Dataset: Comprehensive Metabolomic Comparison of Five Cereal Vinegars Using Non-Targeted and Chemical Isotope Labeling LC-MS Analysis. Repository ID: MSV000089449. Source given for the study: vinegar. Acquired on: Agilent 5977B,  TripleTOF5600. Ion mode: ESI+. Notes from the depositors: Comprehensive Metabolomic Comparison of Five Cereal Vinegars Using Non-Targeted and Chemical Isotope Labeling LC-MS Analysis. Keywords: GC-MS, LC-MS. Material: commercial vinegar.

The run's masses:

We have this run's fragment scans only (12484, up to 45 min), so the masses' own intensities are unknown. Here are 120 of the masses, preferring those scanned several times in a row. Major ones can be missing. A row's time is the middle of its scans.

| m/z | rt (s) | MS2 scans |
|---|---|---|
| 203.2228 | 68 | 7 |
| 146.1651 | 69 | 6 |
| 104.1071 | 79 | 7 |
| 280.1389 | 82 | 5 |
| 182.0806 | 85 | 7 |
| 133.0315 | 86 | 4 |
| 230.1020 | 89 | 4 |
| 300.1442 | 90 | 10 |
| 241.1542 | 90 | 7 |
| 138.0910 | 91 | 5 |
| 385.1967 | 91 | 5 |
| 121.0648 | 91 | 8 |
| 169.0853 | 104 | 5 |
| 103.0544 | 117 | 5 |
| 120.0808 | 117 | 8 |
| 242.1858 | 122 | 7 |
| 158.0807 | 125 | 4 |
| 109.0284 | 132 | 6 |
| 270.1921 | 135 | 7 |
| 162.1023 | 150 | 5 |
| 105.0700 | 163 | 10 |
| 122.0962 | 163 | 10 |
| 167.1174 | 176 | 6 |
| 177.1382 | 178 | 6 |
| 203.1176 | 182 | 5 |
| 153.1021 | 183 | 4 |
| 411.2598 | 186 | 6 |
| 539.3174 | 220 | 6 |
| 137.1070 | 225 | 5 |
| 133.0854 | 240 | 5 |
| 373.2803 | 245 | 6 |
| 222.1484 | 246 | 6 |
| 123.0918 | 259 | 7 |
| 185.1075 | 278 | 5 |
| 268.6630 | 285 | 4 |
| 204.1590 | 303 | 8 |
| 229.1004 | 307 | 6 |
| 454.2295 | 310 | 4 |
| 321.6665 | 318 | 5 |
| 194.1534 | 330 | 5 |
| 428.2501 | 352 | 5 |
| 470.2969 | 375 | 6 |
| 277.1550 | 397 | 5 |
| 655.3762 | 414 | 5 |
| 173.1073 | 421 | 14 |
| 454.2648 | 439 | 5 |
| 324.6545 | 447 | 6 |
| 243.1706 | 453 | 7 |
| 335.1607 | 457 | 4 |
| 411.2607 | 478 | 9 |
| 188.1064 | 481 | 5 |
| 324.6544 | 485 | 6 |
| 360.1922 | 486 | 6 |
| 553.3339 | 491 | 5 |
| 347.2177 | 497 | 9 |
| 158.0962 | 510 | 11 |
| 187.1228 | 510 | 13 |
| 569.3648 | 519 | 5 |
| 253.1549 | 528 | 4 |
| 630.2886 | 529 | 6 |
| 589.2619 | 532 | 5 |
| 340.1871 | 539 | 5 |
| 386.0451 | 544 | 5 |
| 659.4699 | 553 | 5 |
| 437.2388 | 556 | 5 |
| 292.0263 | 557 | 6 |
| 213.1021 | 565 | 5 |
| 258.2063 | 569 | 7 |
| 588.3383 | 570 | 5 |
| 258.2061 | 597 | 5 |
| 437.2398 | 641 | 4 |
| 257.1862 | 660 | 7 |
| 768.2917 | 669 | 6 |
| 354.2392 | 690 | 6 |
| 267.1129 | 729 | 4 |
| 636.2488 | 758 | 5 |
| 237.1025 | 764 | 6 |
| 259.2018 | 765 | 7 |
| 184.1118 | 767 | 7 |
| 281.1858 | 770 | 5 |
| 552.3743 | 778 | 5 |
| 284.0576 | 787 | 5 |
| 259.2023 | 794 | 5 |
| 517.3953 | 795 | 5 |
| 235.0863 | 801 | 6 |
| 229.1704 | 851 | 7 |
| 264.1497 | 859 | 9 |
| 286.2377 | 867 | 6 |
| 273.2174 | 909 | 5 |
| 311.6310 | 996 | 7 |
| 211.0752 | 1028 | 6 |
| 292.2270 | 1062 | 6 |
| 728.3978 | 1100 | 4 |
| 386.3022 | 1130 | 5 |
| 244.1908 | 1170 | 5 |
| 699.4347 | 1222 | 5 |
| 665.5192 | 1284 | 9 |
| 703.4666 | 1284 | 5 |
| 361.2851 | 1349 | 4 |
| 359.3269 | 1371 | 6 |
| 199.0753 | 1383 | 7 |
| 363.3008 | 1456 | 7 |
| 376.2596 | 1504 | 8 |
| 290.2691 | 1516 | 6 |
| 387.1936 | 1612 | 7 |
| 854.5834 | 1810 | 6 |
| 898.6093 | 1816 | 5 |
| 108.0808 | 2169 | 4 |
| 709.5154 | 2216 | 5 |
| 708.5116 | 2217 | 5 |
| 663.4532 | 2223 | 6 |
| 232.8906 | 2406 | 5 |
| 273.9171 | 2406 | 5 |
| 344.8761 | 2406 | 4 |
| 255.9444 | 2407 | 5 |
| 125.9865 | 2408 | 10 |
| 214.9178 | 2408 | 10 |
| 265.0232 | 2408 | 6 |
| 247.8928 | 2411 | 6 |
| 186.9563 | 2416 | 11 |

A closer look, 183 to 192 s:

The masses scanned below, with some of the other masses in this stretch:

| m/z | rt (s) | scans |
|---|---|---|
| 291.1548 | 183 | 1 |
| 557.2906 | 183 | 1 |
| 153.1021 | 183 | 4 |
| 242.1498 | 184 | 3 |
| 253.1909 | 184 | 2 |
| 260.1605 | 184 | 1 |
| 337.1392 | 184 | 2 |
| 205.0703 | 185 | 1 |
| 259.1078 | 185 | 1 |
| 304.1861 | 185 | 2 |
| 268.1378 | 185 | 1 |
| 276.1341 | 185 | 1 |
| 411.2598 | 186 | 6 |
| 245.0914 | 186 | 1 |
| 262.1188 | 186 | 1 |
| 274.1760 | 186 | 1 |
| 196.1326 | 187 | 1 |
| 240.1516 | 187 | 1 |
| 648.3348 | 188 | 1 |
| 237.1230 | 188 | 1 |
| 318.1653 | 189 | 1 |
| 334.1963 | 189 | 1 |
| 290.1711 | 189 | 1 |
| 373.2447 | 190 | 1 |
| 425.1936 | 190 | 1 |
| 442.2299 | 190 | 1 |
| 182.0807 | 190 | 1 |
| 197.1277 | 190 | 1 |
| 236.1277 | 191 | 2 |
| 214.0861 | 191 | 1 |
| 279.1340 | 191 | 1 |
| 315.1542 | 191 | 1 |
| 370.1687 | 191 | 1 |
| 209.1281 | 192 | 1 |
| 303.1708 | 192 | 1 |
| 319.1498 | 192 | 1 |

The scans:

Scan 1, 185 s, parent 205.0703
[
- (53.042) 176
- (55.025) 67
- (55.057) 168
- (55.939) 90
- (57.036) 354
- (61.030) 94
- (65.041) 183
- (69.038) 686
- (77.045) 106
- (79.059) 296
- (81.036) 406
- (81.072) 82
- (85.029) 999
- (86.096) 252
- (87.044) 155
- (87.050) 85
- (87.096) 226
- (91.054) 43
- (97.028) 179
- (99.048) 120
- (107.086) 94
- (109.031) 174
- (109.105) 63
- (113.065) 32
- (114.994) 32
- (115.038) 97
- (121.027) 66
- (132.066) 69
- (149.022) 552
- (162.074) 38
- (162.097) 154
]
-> Low-mass fragments fit 132.066 C5H10NO3+, 107.086 C8H11+, 87.044 C4H7O2+, 85.029 C4H5O2+. Formula: undetermined. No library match.

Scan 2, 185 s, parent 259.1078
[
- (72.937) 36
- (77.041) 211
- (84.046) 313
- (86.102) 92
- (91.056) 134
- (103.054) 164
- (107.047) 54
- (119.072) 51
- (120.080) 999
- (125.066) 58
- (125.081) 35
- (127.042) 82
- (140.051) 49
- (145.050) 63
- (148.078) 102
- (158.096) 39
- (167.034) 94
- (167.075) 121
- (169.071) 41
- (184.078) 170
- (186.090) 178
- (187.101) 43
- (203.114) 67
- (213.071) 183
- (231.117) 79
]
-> Ion C14H15N2O3+, likely [M+H]+ of C14H14N2O3; structure open.

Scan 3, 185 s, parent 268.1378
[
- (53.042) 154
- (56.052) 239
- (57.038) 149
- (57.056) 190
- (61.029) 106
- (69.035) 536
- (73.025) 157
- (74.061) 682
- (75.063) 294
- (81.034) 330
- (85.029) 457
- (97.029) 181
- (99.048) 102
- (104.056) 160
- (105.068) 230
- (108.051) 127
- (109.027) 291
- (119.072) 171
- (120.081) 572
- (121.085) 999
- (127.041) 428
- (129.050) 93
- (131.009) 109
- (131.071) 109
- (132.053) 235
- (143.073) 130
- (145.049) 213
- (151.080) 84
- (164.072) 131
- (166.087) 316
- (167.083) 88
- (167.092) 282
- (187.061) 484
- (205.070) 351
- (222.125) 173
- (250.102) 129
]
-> Tentative composition C10H22NO7+. This scan alone may not settle the call. Confidence 0.85.
Assigned peaks:
m/z 61.029 C2H5O2+
m/z 81.034 C5H5O+
m/z 85.029 C4H5O2+
m/z 97.029 C5H5O2+
m/z 109.027 C6H5O2+
m/z 121.085 C5H13O3+
m/z 131.071 C6H11O3+
m/z 145.049 C6H9O4+
m/z 164.072 C9H10NO2+
m/z 166.087 C9H12NO2+
m/z 167.092 C6H15O5+
m/z 187.061 C8H11O5+
m/z 205.070 C8H13O6+

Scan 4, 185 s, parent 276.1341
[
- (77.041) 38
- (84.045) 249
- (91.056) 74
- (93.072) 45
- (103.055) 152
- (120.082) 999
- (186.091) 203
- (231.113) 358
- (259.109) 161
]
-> Elutes with scan 2, and together they fit one molecule, C14H14N2O3, as [M+H]+ there and [M+NH4]+ here. So this ion is probably C14H18N3O3+.
Assigned peaks:
m/z 84.045 C4H6NO+
m/z 103.055 C8H7+
m/z 120.082 C8H10N+
m/z 186.091 C12H12NO+
m/z 231.113 C13H15N2O2+
m/z 259.109 C14H15N2O3+

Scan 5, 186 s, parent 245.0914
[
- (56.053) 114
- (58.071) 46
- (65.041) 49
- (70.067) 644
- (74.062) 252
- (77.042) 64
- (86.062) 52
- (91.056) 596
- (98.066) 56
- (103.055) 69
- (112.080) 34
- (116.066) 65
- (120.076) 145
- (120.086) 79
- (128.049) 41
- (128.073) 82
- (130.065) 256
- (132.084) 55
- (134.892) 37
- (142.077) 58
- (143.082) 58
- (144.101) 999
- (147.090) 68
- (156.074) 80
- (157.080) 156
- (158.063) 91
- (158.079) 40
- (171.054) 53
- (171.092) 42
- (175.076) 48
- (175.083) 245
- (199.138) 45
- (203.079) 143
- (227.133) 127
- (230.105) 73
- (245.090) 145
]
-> Tentative composition C13H13N2O3+. This scan alone may not settle the call. Much of the strong signal is not assigned to this ion.

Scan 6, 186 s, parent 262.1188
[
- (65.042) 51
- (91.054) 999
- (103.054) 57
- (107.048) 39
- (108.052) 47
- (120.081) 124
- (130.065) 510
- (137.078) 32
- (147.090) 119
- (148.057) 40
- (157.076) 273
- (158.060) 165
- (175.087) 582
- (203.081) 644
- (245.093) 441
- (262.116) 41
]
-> Ion C13H16N3O3+, likely [M+H]+ of C13H15N3O3; structure open. This scan alone may not settle the call. Confidence 0.77.
Assigned peaks:
m/z 91.054 C7H7+
m/z 103.054 C8H7+
m/z 120.081 C8H10N+
m/z 130.065 C9H8N+
m/z 157.076 C10H9N2+
m/z 158.060 C10H8NO+
m/z 175.087 C10H11N2O+
m/z 203.081 C11H11N2O2+
m/z 245.093 C13H13N2O3+
m/z 262.116 precursor
Candidates for C13H15N3O3 [M+H]+, with the chance of each:
2-[(2S,5S)-5-benzyl-3,6-dioxopiperazin-2-yl]acetamide, NC(=O)CC1NC(=O)C(Cc2ccccc2)NC1=O (in silico) (17%)
none of these (83%)

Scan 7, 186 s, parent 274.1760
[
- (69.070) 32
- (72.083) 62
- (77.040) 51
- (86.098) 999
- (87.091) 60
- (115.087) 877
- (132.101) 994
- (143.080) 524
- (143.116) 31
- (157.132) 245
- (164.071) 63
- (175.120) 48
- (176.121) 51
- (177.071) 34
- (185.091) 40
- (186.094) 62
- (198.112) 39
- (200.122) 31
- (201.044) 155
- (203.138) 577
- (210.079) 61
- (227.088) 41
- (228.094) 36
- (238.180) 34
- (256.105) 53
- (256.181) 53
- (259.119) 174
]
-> Ion C12H24N3O4+, likely [M+H]+ of C12H23N3O4; structure open. Confidence 0.96.
Assigned peaks:
m/z 77.040 C6H5+
m/z 86.098 C5H12N+
m/z 87.091 C4H11N2+
m/z 115.087 C5H11N2O+
m/z 132.101 C6H14NO2+
m/z 164.071 C9H10NO2+
m/z 203.138 C9H19N2O3+
Candidates for C12H23N3O4 [M+H]+, with the chance of each:
Ala-Ala-Leu, CC(C)CC(NC(=O)C(C)NC(=O)C(C)N)C(=O)O (19%)
Ala-Ala-Ile, CCC(C)C(NC(=O)C(C)NC(=O)C(C)N)C(=O)O (14%)
none of these (67%)

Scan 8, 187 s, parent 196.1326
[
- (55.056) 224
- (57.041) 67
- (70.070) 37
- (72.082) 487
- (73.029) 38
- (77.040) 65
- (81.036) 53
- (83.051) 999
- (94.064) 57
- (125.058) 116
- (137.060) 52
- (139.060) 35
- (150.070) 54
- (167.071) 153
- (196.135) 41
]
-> Composition C11H18NO2+; not identified further. This scan alone may not settle the call. Much of the strong signal is not assigned to this ion.

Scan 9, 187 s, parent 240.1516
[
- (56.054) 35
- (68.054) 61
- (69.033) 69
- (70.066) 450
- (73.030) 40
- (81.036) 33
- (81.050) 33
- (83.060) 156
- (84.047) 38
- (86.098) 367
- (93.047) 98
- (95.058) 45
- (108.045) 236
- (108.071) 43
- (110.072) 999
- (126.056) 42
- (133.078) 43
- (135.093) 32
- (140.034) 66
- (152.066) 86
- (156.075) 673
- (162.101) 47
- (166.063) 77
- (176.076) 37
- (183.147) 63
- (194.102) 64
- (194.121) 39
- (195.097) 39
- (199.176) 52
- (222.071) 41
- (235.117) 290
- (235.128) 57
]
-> Low-mass fragments fit 83.060 C4H7N2+, 70.066 C4H8N+. Commonly read as 70.066 (proline immonium), though other structures fit. Formula: undetermined. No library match.

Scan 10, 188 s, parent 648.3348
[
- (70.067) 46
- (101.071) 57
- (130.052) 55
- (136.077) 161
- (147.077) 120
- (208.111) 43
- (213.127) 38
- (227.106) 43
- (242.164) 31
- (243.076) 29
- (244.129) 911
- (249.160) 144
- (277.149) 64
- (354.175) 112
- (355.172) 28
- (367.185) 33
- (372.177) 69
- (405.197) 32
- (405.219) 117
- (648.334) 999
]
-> Tentative composition C30H46N7O9+. Confidence 0.59.
Assigned peaks:
m/z 101.071 C4H9N2O+
m/z 147.077 C5H11N2O3+
m/z 208.111 C15H14N+
m/z 213.127 C15H17O+
m/z 249.160 C14H21N2O2+
m/z 405.219 C25H29N2O3+
m/z 648.334 precursor

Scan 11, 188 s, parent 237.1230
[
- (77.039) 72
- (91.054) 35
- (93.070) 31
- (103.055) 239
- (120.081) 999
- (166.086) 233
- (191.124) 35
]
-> Ion C12H17N2O3+, likely [M+H]+ of C12H16N2O3; structure open. Confidence 0.96. Likely class: Carboxylic acids and derivatives.
Assigned peaks:
m/z 77.039 C6H5+
m/z 103.055 C8H7+
m/z 120.081 C8H10N+
m/z 166.086 C9H12NO2+
Candidates for C12H16N2O3 [M+H]+, with the chance of each:
2-(ethylcarbamoylamino)-3-phenylpropanoic acid, CCNC(=O)NC(Cc1ccccc1)C(=O)O (14%)
Ala-phe, CC(N)C(=O)NC(Cc1ccccc1)C(=O)O (11%)
beta-Ala-Phe, NCCC(=O)NC(Cc1ccccc1)C(=O)O (5%)
none of these (70%)

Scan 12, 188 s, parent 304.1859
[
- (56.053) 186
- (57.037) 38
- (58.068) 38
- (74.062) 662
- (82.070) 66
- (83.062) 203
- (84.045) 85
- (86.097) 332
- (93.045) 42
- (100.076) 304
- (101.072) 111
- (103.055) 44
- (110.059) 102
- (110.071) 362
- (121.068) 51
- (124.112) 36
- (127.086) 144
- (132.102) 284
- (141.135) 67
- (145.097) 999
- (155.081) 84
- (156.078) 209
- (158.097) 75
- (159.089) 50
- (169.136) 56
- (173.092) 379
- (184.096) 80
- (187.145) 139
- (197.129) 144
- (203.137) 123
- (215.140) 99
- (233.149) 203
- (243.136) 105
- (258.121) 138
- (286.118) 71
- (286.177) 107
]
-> Ion C13H26N3O5+, likely [M+H]+ of C13H25N3O5; structure open. Confidence 0.97.
Assigned peaks:
m/z 84.045 C4H6NO+
m/z 86.097 C5H12N+
m/z 93.045 C5H5N2+
m/z 100.076 C5H10NO+
m/z 101.072 C4H9N2O+
m/z 103.055 C8H7+
m/z 110.071 C5H8N3+
m/z 127.086 C6H11N2O+
m/z 132.102 C6H14NO2+
m/z 145.097 C6H13N2O2+
m/z 155.081 C7H11N2O2+
m/z 158.097 C11H12N+
m/z 173.092 C7H13N2O3+
m/z 184.096 C9H14NO3+
m/z 187.145 C9H19N2O2+
m/z 197.129 C10H17N2O2+
m/z 215.140 C10H19N2O3+
m/z 233.149 C10H21N2O4+
m/z 258.121 C11H18N2O5+•
m/z 286.177 C13H24N3O4+

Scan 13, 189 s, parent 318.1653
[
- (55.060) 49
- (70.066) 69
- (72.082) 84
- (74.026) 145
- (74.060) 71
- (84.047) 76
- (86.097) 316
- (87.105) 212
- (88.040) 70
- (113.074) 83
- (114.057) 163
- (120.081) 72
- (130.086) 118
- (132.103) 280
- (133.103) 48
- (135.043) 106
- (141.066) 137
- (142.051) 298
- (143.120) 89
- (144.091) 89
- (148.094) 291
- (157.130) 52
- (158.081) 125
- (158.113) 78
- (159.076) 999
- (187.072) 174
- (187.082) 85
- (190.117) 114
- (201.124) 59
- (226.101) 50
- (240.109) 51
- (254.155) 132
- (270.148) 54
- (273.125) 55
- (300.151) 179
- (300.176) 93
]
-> Ion C13H24N3O6+, likely [M+H]+ of C13H23N3O6; structure open. Confidence 0.80.
Assigned peaks:
m/z 70.066 C4H8N+
m/z 74.060 C3H8NO+
m/z 86.097 C5H12N+
m/z 88.040 C3H6NO2+
m/z 120.081 C8H10N+
m/z 130.086 C6H12NO2+
m/z 132.103 C6H14NO2+
m/z 135.043 C8H7O2+
m/z 141.066 C6H9N2O2+
m/z 142.051 C6H8NO3+
m/z 158.081 C7H12NO3+
m/z 159.076 C6H11N2O3+
m/z 187.072 C7H11N2O4+
m/z 201.124 C9H17N2O3+
Candidates for C13H23N3O6 [M+H]+, with the chance of each:
Ala-Asp-Leu, CC(C)CC(NC(=O)C(CC(=O)O)NC(=O)C(C)N)C(=O)O (20%)
Asp-Ala-Ile, CCC(C)C(NC(=O)C(C)NC(=O)C(N)CC(=O)O)C(=O)O (8%)
Gly-Glu-Leu, CC(C)CC(NC(=O)C(CCC(=O)O)NC(=O)CN)C(=O)O (7%)
Gly-Glu-Ile, CCC(C)C(NC(=O)C(CCC(=O)O)NC(=O)CN)C(=O)O (6%)
Ala-Asp-Ile, CCC(C)C(NC(=O)C(CC(=O)O)NC(=O)C(C)N)C(=O)O (6%)
none of these (53%)

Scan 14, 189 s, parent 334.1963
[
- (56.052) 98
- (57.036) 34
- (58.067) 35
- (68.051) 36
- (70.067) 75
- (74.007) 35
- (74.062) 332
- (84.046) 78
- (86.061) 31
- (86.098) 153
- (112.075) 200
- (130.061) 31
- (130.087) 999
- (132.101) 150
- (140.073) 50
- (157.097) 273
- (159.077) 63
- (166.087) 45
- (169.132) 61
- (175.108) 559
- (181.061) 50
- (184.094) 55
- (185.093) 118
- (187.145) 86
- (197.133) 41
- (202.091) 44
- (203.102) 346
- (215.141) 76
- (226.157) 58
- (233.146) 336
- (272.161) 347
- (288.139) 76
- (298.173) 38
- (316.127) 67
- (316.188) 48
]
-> Tentatively Thr-Thr-Leu, CC(C)CC(NC(=O)C(NC(=O)C(N)C(C)O)C(C)O)C(=O)O or a related isomer (C14H27N3O6, [M+H]+). Confidence 0.51. Likely class: Polypeptides.
Assigned peaks:
m/z 86.098 C5H12N+
m/z 112.075 C6H10NO+
m/z 130.087 C6H12NO2+
m/z 132.101 C6H14NO2+
m/z 157.097 C7H13N2O2+
m/z 159.077 C6H11N2O3+
m/z 166.087 C9H12NO2+
m/z 175.108 C7H15N2O3+
m/z 181.061 C8H9N2O3+
m/z 184.094 C4H14N3O5+
m/z 185.093 C8H13N2O3+
m/z 187.145 C9H19N2O2+
m/z 203.102 C8H15N2O4+
m/z 272.161 C12H22N3O4+
m/z 316.188 C14H26N3O5+
Candidates for C14H27N3O6 [M+H]+, with the chance of each:
Thr-Thr-Leu, CC(C)CC(NC(=O)C(NC(=O)C(N)C(C)O)C(C)O)C(=O)O (15%)
Thr-Thr-Ile, CCC(C)C(NC(=O)C(NC(=O)C(N)C(C)O)C(C)O)C(=O)O (11%)
none of these (74%)

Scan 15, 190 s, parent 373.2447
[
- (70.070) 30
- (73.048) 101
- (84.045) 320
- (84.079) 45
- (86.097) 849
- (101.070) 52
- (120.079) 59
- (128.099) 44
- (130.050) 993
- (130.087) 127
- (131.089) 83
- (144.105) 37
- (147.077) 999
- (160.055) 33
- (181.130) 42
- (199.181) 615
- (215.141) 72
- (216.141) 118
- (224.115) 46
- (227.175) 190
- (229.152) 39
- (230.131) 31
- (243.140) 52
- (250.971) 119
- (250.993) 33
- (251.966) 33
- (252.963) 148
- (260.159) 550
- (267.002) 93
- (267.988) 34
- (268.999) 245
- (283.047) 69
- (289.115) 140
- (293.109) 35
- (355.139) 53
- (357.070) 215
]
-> Ion C17H33N4O5+, likely [M+H]+ of C17H32N4O5; structure open. Confidence 0.95.
Assigned peaks:
m/z 84.045 C4H6NO+
m/z 86.097 C5H12N+
m/z 101.070 C4H9N2O+
m/z 130.050 C5H8NO3+
m/z 130.087 C6H12NO2+
m/z 147.077 C5H11N2O3+
m/z 181.130 C5H17N4O3+
m/z 199.181 C11H23N2O+
m/z 227.175 C12H23N2O2+
m/z 260.159 C11H22N3O4+
Candidates for C17H32N4O5 [M+H]+, with the chance of each:
Leu-Leu-Gln, CC(C)CC(N)C(=O)NC(CC(C)C)C(=O)NC(CCC(N)=O)C(=O)O (12%)
Ile-Ile-Gln, CCC(C)C(N)C(=O)NC(C(=O)NC(CCC(N)=O)C(=O)O)C(C)CC (9%)
Leu-Ile-Gln, CCC(C)C(NC(=O)C(N)CC(C)C)C(=O)NC(CCC(N)=O)C(=O)O (8%)
Ile-Leu-Gln, CCC(C)C(N)C(=O)NC(CC(C)C)C(=O)NC(CCC(N)=O)C(=O)O (7%)
none of these (64%)

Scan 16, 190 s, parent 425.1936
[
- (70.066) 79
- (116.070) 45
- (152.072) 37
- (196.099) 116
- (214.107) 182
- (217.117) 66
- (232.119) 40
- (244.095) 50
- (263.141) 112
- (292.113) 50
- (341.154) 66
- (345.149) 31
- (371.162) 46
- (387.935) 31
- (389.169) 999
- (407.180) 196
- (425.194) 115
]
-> Ion C20H29N2O8+, likely [M+H]+ of C20H28N2O8; structure open. Confidence 0.97.
Assigned peaks:
m/z 70.066 C4H8N+
m/z 116.070 C5H10NO2+
m/z 196.099 C13H12N2+•
m/z 214.107 C10H16NO4+
m/z 217.117 C9H17N2O4+
m/z 232.119 C10H18NO5+
m/z 263.141 C19H19O+
m/z 371.162 C20H23N2O5+
m/z 389.169 C20H25N2O6+
m/z 407.180 C20H27N2O7+
m/z 425.194 precursor
Candidates for C20H28N2O8 [M+H]+, with the chance of each:
O=C(O)C(Cc1ccccc1)NC(=O)C1CCCN1CC(=O)C(O)C(O)C(O)CO (in silico) (10%)
O=C(O)C(Cc1ccccc1)NC(=O)C1CCCN1CC1(O)OC(CO)C(O)C1O (in silico) (9%)
none of these (81%)

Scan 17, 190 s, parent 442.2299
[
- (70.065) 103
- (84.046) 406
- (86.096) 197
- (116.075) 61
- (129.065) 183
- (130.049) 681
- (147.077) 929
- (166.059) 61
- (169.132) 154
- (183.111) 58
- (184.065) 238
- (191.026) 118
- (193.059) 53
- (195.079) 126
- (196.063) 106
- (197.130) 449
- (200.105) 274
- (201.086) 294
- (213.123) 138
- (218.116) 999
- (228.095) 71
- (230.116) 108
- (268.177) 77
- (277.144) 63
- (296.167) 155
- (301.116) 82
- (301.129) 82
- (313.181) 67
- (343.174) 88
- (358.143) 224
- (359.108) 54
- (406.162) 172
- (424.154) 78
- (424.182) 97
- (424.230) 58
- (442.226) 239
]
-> Low-mass fragments fit 130.049 C5H8NO3+, 86.096 C5H12N+, 70.065 C4H8N+. Commonly read as 86.096 (leucine or isoleucine immonium), though other structures fit. Formula: undetermined. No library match.

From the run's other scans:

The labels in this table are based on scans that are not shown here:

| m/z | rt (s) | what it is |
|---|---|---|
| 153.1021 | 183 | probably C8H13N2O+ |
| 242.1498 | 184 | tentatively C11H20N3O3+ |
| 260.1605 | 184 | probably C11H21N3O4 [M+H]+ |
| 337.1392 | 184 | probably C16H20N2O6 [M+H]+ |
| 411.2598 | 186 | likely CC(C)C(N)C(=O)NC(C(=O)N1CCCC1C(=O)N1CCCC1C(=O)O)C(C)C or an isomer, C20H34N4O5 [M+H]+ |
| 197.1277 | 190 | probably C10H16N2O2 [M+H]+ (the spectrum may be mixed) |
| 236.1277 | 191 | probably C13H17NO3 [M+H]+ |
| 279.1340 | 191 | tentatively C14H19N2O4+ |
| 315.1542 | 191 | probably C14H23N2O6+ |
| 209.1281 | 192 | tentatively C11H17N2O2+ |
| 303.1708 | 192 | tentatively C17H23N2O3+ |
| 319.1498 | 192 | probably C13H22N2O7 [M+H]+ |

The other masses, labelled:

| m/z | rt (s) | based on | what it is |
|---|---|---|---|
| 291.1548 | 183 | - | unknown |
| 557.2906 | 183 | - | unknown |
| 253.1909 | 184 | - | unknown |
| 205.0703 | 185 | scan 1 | unknown |
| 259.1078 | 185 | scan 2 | probably C14H14N2O3 [M+H]+ |
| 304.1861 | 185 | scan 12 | probably C13H25N3O5 [M+H]+ |
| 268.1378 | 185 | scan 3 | tentatively C10H22NO7+ |
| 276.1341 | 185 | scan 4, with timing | probably [M+NH4]+ of the molecule that gives 259.1078 (C14H14N2O3) |
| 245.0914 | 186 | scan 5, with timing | probably [M+H-NH3]+ of the molecule that gives 262.1188 (C13H15N3O3) |
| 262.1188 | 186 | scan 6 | probably C13H15N3O3 [M+H]+ |
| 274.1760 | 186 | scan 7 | probably C12H23N3O4 [M+H]+ |
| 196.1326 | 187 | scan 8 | probably C11H18NO2+ (the spectrum may be mixed) |
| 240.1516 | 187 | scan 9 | unknown |
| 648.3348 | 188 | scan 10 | tentatively C30H46N7O9+ |
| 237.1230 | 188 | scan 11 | probably C12H16N2O3 [M+H]+ |
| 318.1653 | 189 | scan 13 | probably C13H23N3O6 [M+H]+ |
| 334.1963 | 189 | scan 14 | tentatively Thr-Thr-Leu or an isomer, C14H27N3O6 [M+H]+ |
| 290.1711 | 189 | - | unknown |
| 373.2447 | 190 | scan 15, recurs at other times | probably C17H32N4O5 [M+H]+ (perhaps background, or a peak's tail) |
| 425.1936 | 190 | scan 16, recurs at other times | probably C20H28N2O8 [M+H]+ (perhaps background, or a peak's tail) |
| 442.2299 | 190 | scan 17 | unknown |
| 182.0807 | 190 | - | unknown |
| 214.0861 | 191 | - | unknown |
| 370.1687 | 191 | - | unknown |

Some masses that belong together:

- At 185 s, 2 masses probably come from one molecule, C14H14N2O3: 259.1078 [M+H]+ and 276.1341 [M+NH4]+.
- At 186 s, 2 masses probably come from one molecule, C13H15N3O3: 262.1188 [M+H]+ and 245.0914 [M+H-NH3]+.